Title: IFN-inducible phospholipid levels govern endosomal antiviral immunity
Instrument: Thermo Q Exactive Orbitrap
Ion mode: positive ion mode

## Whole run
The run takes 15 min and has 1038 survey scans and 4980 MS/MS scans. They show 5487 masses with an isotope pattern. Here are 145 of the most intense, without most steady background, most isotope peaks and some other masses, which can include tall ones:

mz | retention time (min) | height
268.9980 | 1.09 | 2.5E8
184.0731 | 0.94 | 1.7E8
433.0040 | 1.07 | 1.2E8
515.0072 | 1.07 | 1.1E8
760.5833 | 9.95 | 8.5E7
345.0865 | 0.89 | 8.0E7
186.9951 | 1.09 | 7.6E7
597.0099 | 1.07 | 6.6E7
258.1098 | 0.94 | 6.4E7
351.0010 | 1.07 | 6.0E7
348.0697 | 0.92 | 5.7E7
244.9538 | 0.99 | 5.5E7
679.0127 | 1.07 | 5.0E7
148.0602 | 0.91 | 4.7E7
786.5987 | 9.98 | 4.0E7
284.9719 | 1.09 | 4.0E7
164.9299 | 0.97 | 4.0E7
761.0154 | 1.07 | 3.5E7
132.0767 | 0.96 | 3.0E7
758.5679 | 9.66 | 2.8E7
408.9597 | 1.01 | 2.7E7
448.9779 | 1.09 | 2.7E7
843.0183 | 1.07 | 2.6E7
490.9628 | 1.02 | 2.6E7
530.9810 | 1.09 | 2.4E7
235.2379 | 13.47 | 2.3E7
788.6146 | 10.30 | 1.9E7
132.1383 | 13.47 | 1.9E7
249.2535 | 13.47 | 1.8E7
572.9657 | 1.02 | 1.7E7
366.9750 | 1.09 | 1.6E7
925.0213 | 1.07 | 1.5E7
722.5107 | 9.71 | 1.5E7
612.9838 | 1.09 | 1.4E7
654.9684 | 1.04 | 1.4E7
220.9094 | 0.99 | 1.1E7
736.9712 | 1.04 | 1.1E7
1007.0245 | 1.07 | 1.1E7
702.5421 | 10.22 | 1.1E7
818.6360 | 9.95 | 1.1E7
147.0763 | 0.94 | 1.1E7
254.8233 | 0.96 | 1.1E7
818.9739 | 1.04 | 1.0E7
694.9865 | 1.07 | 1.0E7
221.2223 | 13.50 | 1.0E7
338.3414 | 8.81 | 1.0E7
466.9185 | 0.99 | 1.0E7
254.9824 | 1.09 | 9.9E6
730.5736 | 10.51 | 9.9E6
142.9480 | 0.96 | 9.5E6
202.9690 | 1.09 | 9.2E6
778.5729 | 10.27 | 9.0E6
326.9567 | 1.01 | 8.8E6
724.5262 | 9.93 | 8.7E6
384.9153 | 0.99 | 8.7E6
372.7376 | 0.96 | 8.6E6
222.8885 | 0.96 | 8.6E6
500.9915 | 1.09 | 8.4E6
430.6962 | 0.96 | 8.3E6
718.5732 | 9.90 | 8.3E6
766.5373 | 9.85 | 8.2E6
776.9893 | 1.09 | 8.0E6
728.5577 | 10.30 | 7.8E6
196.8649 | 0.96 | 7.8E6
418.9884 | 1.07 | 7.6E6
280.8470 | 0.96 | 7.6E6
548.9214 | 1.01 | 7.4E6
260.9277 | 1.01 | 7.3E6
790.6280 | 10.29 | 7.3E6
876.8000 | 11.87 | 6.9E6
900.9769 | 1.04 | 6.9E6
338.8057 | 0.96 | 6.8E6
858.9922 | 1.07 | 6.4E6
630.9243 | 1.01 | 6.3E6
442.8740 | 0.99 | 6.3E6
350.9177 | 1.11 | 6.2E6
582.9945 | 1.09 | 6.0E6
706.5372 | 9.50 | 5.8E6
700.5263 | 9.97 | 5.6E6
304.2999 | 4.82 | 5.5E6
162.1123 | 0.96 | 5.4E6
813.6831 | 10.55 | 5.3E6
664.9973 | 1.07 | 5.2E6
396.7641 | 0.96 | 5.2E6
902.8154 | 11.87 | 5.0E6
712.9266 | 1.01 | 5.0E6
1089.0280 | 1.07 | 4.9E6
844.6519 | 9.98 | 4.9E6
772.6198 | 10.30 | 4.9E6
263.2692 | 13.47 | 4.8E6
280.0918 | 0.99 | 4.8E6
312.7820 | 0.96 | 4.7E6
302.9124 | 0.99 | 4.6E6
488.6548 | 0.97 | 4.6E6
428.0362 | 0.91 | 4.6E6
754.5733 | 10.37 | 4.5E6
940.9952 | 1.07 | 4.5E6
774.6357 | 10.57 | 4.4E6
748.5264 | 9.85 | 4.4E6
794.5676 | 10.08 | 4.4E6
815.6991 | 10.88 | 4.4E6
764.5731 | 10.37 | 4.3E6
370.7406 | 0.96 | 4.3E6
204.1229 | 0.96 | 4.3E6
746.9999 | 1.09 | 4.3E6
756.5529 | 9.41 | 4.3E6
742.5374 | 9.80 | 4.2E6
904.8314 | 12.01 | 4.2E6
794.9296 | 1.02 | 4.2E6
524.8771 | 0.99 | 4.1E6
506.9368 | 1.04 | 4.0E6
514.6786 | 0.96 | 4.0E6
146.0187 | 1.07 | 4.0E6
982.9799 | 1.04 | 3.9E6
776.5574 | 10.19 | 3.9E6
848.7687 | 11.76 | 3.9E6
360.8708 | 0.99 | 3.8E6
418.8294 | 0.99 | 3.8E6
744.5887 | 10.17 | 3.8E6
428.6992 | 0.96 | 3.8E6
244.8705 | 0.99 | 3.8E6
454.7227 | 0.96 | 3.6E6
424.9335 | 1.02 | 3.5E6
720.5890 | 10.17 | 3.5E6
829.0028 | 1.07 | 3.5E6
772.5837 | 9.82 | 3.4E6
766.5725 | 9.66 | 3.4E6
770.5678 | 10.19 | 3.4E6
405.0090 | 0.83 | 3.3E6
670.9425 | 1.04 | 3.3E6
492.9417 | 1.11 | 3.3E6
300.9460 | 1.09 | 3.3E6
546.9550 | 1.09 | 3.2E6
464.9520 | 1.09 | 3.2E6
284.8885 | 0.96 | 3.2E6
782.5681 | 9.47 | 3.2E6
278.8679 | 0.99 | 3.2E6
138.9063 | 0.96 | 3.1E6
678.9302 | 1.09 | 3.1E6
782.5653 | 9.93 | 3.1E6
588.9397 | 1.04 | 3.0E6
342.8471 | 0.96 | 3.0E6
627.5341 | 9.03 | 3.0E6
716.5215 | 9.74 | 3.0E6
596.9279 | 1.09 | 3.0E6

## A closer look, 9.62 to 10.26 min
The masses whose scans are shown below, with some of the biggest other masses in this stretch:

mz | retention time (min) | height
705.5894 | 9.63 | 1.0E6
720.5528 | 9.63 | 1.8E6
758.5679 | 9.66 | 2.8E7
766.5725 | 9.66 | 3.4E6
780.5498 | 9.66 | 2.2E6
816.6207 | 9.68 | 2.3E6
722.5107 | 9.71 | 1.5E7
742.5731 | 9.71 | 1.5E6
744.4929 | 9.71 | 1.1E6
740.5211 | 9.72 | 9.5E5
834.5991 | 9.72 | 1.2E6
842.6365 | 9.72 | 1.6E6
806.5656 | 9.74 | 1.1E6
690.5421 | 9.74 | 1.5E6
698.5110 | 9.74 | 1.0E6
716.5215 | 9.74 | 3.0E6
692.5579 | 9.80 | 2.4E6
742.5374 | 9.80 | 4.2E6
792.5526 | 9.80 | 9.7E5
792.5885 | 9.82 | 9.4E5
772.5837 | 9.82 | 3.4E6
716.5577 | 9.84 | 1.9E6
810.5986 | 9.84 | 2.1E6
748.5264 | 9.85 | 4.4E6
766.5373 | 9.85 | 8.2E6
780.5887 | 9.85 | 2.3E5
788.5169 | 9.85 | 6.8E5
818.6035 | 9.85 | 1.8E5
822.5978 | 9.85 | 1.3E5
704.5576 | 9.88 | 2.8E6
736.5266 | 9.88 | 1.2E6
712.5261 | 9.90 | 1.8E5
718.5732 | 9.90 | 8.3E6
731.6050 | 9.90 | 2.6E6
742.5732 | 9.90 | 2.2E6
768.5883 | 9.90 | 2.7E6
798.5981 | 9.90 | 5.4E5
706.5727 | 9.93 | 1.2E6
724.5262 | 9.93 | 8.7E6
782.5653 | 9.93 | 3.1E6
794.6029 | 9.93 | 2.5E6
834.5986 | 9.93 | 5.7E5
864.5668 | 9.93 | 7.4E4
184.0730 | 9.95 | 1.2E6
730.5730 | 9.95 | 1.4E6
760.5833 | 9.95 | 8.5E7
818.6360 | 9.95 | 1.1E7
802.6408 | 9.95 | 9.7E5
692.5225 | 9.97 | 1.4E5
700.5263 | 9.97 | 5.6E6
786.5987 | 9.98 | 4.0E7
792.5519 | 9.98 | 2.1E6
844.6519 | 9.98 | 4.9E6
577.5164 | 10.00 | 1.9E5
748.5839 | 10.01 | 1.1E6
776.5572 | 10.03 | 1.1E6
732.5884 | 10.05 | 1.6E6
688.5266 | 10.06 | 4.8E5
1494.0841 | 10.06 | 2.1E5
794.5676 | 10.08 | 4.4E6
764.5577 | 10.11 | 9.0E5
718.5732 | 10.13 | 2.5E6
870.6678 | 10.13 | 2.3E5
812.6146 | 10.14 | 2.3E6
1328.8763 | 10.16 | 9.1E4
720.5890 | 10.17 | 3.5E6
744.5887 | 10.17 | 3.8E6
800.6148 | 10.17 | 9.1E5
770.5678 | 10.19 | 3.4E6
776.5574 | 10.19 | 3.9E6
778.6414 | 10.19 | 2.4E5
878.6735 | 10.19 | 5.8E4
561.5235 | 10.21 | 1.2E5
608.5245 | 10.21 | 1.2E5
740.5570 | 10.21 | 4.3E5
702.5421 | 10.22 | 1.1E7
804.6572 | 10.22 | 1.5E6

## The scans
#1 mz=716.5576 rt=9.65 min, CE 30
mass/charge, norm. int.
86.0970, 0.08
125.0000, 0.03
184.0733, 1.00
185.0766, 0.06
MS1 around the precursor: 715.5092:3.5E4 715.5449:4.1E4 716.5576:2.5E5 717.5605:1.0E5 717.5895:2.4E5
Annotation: Level 3: PC O-32:2 | C40H78NO7P | [M+H]+.
Annotated peaks:
m/z 86.0970 C5H12N+
m/z 184.0733 C5H15NO4P+

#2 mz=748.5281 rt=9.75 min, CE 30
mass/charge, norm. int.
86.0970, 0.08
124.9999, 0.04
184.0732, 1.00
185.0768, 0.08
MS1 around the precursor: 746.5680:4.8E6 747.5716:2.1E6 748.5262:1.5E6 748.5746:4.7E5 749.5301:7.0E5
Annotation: The ion is C43H75NO7P+.
Annotated peaks:
m/z 86.0970 C5H12N+
m/z 184.0732 C5H15NO4P+

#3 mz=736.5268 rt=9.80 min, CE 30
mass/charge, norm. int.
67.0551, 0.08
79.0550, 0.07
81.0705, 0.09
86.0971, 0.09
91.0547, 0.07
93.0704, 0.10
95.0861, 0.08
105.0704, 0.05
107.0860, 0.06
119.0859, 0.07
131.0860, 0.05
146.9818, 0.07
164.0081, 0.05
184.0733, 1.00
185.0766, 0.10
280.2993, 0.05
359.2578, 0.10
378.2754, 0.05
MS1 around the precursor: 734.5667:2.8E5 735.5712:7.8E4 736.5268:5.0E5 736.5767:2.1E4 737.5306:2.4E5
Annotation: The ion is C42H75NO7P+.
Annotated peaks:
m/z 67.0551 C5H7+
m/z 79.0550 C6H7+
m/z 81.0705 C6H9+
m/z 86.0971 C5H12N+
m/z 91.0547 C7H7+
m/z 93.0704 C7H9+
m/z 95.0861 C7H11+
m/z 105.0704 C8H9+
m/z 107.0860 C8H11+
m/z 119.0859 C9H11+
m/z 131.0860 C10H11+
m/z 184.0733 C5H15NO4P+

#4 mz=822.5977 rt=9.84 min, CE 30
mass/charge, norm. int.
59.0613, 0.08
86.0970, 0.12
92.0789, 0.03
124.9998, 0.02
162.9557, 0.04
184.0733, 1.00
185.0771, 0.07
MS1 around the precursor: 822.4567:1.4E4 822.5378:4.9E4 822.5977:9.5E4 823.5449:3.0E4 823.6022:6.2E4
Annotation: The ion is C47H85NO8P+.
Annotated peaks:
m/z 86.0970 C5H12N+
m/z 184.0733 C5H15NO4P+

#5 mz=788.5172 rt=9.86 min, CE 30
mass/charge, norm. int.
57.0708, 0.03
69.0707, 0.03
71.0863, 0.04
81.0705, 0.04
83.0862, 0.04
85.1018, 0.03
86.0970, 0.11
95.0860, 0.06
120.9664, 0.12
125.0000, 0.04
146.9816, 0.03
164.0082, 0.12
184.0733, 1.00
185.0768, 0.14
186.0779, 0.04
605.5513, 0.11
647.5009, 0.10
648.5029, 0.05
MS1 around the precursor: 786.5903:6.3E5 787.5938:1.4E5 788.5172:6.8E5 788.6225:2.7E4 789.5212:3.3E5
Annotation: The ion is C43H76NNaO8P+. Another ion of the same compound would help confirm this.
Annotated peaks:
m/z 71.0863 C5H11+
m/z 86.0970 C5H12N+
m/z 95.0860 C7H11+
m/z 164.0082 C2H8NNaO4P+

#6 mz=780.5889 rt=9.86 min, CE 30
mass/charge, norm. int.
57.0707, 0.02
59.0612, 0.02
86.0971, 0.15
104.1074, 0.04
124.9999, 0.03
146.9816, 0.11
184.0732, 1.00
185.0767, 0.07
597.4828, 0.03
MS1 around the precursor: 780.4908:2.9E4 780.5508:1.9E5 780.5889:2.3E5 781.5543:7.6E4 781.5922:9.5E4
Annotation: C45H83NO7P+; most likely C45H82NO7P as [M+H]+. No structure assigned.
Annotated peaks:
m/z 86.0971 C5H12N+
m/z 184.0732 C5H15NO4P+

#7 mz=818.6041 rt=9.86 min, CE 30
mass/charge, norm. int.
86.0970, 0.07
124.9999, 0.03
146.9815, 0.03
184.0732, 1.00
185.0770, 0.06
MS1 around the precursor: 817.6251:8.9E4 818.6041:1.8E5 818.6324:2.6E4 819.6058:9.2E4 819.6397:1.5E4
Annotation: C48H85NO7P+; most likely C48H84NO7P as [M+H]+. No structure assigned.
Annotated peaks:
m/z 86.0970 C5H12N+
m/z 184.0732 C5H15NO4P+

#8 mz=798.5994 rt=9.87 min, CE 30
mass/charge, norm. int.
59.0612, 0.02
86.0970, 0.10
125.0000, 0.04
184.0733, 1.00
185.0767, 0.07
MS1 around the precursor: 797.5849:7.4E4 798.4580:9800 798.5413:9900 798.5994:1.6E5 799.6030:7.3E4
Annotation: The ion is C45H85NO8P+.
Annotated peaks:
m/z 86.0970 C5H12N+
m/z 184.0733 C5H15NO4P+

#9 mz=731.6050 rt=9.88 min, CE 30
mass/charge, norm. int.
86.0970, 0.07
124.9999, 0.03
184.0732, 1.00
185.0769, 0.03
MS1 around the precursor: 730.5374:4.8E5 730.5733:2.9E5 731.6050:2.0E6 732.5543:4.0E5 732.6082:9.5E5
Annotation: sphingomyelin; SM 36:1;O2; C41H83N2O6P; [M+H]+.
Annotated peaks:
m/z 86.0970 C5H12N+
m/z 184.0732 C5H15NO4P+

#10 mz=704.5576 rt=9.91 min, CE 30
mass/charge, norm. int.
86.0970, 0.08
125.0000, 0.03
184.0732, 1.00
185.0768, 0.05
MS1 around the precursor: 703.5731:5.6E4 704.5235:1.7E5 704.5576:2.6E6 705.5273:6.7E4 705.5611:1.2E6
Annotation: Lipid: PC O-31:1 (C39H78NO7P, [M+H]+).
Annotated peaks:
m/z 86.0970 C5H12N+
m/z 184.0732 C5H15NO4P+

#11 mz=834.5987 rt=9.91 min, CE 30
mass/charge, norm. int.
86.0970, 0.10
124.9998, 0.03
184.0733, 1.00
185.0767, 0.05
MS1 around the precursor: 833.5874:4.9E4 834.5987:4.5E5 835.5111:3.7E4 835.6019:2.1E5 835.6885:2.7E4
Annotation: Lipid: PC 40:6 (C48H84NO8P, [M+H]+).
Annotated peaks:
m/z 86.0970 C5H12N+
m/z 184.0733 C5H15NO4P+

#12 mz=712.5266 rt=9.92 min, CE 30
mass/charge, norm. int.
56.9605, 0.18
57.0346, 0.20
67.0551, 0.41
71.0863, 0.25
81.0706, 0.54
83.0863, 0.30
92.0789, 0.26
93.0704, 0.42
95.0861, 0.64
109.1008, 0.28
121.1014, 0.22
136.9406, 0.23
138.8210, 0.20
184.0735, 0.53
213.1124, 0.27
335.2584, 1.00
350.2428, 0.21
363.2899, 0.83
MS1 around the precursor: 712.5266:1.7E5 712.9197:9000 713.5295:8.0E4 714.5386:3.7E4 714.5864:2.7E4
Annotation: [M+H]+ of PC O-32:4, C40H74NO7P (rule-based lipid annotation).
Annotated peaks:
m/z 57.0346 C3H5O+
m/z 67.0551 C5H7+
m/z 71.0863 C5H11+
m/z 81.0706 C6H9+
m/z 83.0863 C6H11+
m/z 93.0704 C7H9+
m/z 95.0861 C7H11+
m/z 109.1008 C8H13+
m/z 121.1014 C9H13+
m/z 184.0735 C5H15NO4P+
m/z 213.1124 C11H17O4+
m/z 335.2584 C21H35O3+
m/z 363.2899 C23H39O3+

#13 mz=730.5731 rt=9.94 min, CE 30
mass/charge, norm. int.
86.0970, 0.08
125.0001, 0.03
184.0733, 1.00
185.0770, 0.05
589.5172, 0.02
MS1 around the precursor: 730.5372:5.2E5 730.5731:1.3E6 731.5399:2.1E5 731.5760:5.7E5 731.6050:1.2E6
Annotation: The ion is C41H81NO7P+. Likely class: Glycerophospholipids.
Annotated peaks:
m/z 86.0970 C5H12N+
m/z 184.0733 C5H15NO4P+

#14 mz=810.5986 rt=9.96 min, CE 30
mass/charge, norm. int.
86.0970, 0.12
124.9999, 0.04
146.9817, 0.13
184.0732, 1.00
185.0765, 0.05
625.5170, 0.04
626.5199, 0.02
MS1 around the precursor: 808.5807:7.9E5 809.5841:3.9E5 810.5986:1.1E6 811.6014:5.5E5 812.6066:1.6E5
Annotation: C46H85NO8P+; most likely C46H84NO8P as [M+H]+. No structure assigned.
Annotated peaks:
m/z 86.0970 C5H12N+
m/z 184.0732 C5H15NO4P+

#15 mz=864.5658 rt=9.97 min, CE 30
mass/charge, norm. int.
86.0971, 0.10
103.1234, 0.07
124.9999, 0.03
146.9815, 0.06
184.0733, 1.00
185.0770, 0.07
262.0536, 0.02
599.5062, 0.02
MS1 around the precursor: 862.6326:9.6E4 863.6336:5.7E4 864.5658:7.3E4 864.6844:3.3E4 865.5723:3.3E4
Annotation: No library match. Formula: undetermined. By mass alone: 103.1234 C5H15N2+, 86.0971 C5H12N+.

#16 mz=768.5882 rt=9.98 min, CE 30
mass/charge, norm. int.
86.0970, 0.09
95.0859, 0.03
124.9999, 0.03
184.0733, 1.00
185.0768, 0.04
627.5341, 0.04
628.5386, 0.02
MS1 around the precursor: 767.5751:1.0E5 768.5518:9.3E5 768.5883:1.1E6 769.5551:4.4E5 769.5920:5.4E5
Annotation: ether phosphatidylcholine; PC O-36:4; C44H82NO7P; [M+H]+.
Annotated peaks:
m/z 86.0970 C5H12N+
m/z 184.0733 C5H15NO4P+

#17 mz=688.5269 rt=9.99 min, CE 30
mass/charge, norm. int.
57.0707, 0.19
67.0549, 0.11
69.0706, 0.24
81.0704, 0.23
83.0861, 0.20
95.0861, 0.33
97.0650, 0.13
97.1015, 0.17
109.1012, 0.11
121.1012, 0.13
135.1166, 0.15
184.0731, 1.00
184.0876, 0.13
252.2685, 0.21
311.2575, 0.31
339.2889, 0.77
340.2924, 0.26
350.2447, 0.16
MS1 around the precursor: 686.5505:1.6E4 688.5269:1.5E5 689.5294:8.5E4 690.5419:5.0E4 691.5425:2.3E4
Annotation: ether phosphatidylcholine; PC O-30:2; C38H74NO7P; [M+H]+.
Annotated peaks:
m/z 57.0707 C4H9+
m/z 67.0549 C5H7+
m/z 69.0706 C5H9+
m/z 81.0704 C6H9+
m/z 83.0861 C6H11+
m/z 95.0861 C7H11+
m/z 97.0650 C6H9O+
m/z 97.1015 C7H13+
m/z 109.1012 C8H13+
m/z 121.1012 C9H13+
m/z 135.1166 C10H15+
m/z 184.0731 C5H15NO4P+

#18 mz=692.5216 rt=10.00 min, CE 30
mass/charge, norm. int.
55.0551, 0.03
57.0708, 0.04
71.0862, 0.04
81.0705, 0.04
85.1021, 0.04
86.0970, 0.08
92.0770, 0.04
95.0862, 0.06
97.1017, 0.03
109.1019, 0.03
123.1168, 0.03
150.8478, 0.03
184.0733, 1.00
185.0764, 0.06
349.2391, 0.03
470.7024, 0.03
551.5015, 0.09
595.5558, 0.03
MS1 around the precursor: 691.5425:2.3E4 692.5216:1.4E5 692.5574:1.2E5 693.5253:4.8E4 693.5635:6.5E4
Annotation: The ion is C37H75NO8P+.
Annotated peaks:
m/z 57.0708 C4H9+
m/z 71.0862 C5H11+
m/z 86.0970 C5H12N+
m/z 95.0862 C7H11+
m/z 184.0733 C5H15NO4P+

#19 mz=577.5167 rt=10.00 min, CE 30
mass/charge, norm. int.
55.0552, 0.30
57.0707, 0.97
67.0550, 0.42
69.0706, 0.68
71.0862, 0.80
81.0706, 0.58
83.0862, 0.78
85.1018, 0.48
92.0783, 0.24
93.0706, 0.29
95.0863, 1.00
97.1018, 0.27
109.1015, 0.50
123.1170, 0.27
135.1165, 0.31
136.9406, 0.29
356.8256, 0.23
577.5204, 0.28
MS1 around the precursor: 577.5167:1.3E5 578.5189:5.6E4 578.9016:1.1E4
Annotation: Best ion formula, uncertain: C37H69O4+.
Annotated peaks:
m/z 55.0552 C4H7+
m/z 57.0707 C4H9+
m/z 67.0550 C5H7+
m/z 69.0706 C5H9+
m/z 71.0862 C5H11+
m/z 81.0706 C6H9+
m/z 83.0862 C6H11+
m/z 85.1018 C6H13+
m/z 93.0706 C7H9+
m/z 95.0863 C7H11+
m/z 97.1018 C7H13+
m/z 109.1015 C8H13+
m/z 123.1170 C9H15+
m/z 135.1165 C10H15+
m/z 577.5204 precursor

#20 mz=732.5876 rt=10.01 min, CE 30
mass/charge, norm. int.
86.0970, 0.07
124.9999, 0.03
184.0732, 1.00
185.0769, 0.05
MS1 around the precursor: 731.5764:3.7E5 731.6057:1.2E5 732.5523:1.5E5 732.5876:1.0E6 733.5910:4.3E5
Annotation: Level 3: PC O-33:1 | C41H82NO7P | [M+H]+. Sum composition; the individual chains are not resolved.
Annotated peaks:
m/z 86.0970 C5H12N+
m/z 184.0732 C5H15NO4P+

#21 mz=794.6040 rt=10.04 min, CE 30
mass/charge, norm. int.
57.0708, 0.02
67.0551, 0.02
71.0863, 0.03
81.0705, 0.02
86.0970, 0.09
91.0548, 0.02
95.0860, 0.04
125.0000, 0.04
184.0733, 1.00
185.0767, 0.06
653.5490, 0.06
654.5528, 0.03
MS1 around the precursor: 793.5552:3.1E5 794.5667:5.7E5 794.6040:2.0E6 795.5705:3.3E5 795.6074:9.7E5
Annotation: ether phosphatidylcholine; PC O-38:5; C46H84NO7P; [M+H]+.
Annotated peaks:
m/z 86.0970 C5H12N+
m/z 184.0733 C5H15NO4P+
m/z 653.5490 C36H78O7P+

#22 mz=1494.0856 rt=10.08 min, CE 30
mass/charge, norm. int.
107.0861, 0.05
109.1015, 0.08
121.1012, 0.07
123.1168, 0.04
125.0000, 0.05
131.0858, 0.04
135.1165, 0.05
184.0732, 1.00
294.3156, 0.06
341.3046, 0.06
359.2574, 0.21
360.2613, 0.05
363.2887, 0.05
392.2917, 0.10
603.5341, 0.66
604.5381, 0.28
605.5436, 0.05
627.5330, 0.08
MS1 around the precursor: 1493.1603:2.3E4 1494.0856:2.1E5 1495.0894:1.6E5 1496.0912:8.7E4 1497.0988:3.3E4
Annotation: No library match. Formula: undetermined. By mass alone: 121.1012 C9H13+, 109.1015 C8H13+.

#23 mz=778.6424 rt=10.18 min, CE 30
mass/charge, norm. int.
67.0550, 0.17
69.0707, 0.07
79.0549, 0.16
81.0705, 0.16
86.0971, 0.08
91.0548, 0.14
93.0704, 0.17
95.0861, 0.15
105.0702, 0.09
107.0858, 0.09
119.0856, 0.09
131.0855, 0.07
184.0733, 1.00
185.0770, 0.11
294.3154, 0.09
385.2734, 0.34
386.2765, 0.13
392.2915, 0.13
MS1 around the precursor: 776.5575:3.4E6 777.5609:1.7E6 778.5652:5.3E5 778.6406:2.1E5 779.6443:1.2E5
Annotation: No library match. Formula: undetermined. By mass alone: 131.0855 C10H11+, 119.0856 C9H11+, 107.0858 C8H11+, 105.0702 C8H9+, 95.0861 C7H11+, 93.0704 C7H9+, 91.0548 C7H7+, 86.0971 C5H12N+, 81.0705 C6H9+, 79.0549 C6H7+, 69.0707 C5H9+. The spectrum may be mixed.

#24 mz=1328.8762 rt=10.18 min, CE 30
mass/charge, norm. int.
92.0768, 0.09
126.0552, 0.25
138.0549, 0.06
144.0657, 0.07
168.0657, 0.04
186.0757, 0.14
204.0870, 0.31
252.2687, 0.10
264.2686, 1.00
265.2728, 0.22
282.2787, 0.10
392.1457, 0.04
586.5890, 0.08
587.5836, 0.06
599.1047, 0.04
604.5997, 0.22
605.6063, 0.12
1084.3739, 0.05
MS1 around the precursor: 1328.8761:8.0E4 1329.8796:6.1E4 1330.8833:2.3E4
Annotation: [M+NH4]+ of C66H122N2O23; a weak lead is CCCCCCCCCCCCCC=CC(O)C(COC1OC(CO)C(OC2OC(CO)C(O)C(OC3OC(CO)C(O)C(OC4OC(CO)C(O)C(O)C4O)C3NC(C)=O)C2O)C(O)C1O)NC(=O)CCCCCCCCCCCCCCCCCCCCC or something close to it.
Annotated peaks:
m/z 126.0552 C6H8NO2+
m/z 138.0549 C7H8NO2+
m/z 144.0657 C6H10NO3+
m/z 168.0657 C8H10NO3+
m/z 204.0870 C8H14NO5+
m/z 252.2687 C17H34N+
m/z 264.2686 C18H34N+

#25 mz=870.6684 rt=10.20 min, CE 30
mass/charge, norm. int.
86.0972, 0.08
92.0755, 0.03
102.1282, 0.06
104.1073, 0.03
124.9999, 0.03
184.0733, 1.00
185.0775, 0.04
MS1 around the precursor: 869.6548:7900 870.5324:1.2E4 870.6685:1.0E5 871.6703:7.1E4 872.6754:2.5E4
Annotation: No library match. Formula: undetermined. By mass alone: 102.1282 C6H16N+, 86.0972 C5H12N+.

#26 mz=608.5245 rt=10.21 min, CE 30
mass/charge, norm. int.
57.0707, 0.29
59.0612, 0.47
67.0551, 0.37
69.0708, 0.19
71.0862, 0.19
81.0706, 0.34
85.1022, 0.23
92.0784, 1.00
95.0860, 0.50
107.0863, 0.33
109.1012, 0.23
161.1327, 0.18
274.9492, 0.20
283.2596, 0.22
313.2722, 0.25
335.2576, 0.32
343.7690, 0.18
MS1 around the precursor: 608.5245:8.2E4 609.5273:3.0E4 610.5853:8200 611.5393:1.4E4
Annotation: Best ion formula, uncertain: C37H70NO5+.
Annotated peaks:
m/z 57.0707 C4H9+
m/z 67.0551 C5H7+
m/z 69.0708 C5H9+
m/z 71.0862 C5H11+
m/z 81.0706 C6H9+
m/z 85.1022 C6H13+
m/z 95.0860 C7H11+
m/z 107.0863 C8H11+
m/z 109.1012 C8H13+
m/z 161.1327 C12H17+

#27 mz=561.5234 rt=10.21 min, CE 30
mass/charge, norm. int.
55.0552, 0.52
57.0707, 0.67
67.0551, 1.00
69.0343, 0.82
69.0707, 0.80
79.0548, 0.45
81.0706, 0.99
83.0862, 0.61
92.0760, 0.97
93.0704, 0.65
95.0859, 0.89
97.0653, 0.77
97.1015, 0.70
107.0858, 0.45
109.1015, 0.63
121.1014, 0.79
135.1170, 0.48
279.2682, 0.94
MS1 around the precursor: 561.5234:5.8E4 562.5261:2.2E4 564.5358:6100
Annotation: Best ion formula, uncertain: C37H69O3+.
Annotated peaks:
m/z 55.0552 C4H7+
m/z 57.0707 C4H9+
m/z 67.0551 C5H7+
m/z 69.0343 C4H5O+
m/z 69.0707 C5H9+
m/z 79.0548 C6H7+
m/z 81.0706 C6H9+
m/z 83.0862 C6H11+
m/z 93.0704 C7H9+
m/z 95.0859 C7H11+
m/z 97.0653 C6H9O+
m/z 97.1015 C7H13+
m/z 107.0858 C8H11+
m/z 109.1015 C8H13+
m/z 121.1014 C9H13+
m/z 135.1170 C10H15+

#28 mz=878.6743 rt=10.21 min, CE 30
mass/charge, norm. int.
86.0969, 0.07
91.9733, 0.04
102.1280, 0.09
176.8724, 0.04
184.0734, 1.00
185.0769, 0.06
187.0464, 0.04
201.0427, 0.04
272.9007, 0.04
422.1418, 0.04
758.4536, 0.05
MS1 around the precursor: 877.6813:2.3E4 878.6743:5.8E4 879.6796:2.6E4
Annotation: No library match. Formula: undetermined. By mass alone: 102.1280 C6H16N+, 86.0969 C5H12N+.

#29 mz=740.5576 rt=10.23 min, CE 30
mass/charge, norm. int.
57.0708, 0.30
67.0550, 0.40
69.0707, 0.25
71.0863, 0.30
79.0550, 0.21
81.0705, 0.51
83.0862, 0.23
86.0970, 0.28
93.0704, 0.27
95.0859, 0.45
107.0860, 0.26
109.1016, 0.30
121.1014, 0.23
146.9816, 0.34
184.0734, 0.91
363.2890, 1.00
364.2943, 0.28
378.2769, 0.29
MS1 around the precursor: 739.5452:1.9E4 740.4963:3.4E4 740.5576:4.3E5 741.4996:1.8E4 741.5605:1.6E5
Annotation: The ion is C42H79NO7P+. Likely class: Glycerophospholipids.
Annotated peaks:
m/z 57.0708 C4H9+
m/z 67.0550 C5H7+
m/z 69.0707 C5H9+
m/z 71.0863 C5H11+
m/z 79.0550 C6H7+
m/z 81.0705 C6H9+
m/z 83.0862 C6H11+
m/z 86.0970 C5H12N+
m/z 93.0704 C7H9+
m/z 95.0859 C7H11+
m/z 107.0860 C8H11+
m/z 109.1016 C8H13+
m/z 121.1014 C9H13+
m/z 184.0734 C5H15NO4P+
m/z 378.2769 C19H41NO4P+

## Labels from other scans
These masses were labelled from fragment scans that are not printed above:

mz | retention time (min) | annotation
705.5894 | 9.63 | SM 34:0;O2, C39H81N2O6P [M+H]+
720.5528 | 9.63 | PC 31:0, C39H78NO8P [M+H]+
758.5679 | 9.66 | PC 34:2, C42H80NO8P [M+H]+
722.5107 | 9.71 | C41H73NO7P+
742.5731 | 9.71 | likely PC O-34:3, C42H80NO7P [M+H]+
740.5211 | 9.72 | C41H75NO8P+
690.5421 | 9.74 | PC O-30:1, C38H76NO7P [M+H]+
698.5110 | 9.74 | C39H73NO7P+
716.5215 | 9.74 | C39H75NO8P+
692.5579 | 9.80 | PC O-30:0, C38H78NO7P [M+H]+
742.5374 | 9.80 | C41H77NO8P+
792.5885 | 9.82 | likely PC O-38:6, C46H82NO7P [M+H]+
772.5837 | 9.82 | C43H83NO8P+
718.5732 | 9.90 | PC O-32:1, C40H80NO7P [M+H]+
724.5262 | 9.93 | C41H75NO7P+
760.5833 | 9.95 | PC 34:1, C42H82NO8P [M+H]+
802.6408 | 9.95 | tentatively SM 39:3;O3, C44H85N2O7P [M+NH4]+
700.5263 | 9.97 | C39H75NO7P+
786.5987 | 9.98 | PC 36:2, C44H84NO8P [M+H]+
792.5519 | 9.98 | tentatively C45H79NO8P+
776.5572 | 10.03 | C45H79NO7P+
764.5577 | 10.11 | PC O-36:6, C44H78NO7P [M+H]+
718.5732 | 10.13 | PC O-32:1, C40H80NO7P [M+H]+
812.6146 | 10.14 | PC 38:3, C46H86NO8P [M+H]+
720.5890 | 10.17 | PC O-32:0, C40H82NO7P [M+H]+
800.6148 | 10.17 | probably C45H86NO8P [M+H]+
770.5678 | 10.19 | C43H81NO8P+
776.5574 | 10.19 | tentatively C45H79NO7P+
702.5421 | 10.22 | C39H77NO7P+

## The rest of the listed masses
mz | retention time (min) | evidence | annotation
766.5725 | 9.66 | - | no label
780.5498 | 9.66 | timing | probably [M+Na]+ of the molecule that gives 758.5679 (PC 34:2)
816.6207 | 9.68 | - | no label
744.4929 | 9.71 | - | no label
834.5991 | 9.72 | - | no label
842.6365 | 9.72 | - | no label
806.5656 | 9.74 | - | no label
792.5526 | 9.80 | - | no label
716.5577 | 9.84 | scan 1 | PC O-32:2, C40H78NO7P [M+H]+
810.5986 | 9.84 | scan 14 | probably C46H84NO8P [M+H]+
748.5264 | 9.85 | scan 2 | C43H75NO7P+
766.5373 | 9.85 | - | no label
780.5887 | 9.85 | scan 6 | probably C45H82NO7P [M+H]+
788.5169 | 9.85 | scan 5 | probably C43H76NNaO8P+
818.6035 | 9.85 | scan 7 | probably C48H84NO7P [M+H]+
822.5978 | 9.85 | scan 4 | C47H85NO8P+
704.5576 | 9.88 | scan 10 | PC O-31:1, C39H78NO7P [M+H]+
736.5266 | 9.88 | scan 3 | C42H75NO7P+
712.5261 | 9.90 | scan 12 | PC O-32:4, C40H74NO7P [M+H]+
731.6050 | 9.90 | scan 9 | SM 36:1;O2, C41H83N2O6P [M+H]+
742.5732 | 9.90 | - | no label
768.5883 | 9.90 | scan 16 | PC O-36:4, C44H82NO7P [M+H]+
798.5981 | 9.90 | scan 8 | C45H85NO8P+
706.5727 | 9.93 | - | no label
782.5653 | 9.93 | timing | probably [M+Na]+ of the molecule that gives 760.5833 (PC 34:1)
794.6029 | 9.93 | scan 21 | PC O-38:5, C46H84NO7P [M+H]+
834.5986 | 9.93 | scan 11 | PC 40:6, C48H84NO8P [M+H]+
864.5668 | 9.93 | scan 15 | no label
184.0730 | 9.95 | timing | probably an in-source fragment of the molecule that gives 794.6029 (PC O-38:5)
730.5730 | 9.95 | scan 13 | C41H81NO7P+
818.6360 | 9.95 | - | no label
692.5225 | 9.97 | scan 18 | C37H75NO8P+
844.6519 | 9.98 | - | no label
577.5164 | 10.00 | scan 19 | tentatively C37H69O4+
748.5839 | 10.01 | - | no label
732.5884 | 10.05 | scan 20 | PC O-33:1, C41H82NO7P [M+H]+
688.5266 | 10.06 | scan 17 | PC O-30:2, C38H74NO7P [M+H]+
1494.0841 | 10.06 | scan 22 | no label
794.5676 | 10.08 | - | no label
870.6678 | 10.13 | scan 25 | no label
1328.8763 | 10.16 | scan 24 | tentatively CCCCCCCCCCCCCC=CC(O)C(COC1OC(CO)C(OC2OC(CO)C(O)C(OC3OC(CO)C(O)C(OC4OC(CO)C(O)C(O)C4O)C3NC(C)=O)C2O)C(O)C1O)NC(=O)CCCCCCCCCCCCCCCCCCCCC or an isomer, C66H122N2O23 [M+NH4]+
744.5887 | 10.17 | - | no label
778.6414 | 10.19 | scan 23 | no label
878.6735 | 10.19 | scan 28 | no label
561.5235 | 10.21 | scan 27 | tentatively C37H69O3+
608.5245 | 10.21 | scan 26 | tentatively C37H70NO5+
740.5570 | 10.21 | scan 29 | C42H79NO7P+
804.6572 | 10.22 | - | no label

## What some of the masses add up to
- At 9.66 min, 2 masses probably come from one molecule, PC 34:2 (C42H80NO8P): 758.5679 [M+H]+ and 780.5498 [M+Na]+.
- At 9.93 min, 2 masses probably come from one molecule, PC O-38:5 (C46H84NO7P): 794.6029 [M+H]+ and 184.0730 fragment.
- At 9.95 min, 2 masses probably come from one molecule, PC 34:1 (C42H82NO8P): 760.5833 [M+H]+ and 782.5653 [M+Na]+.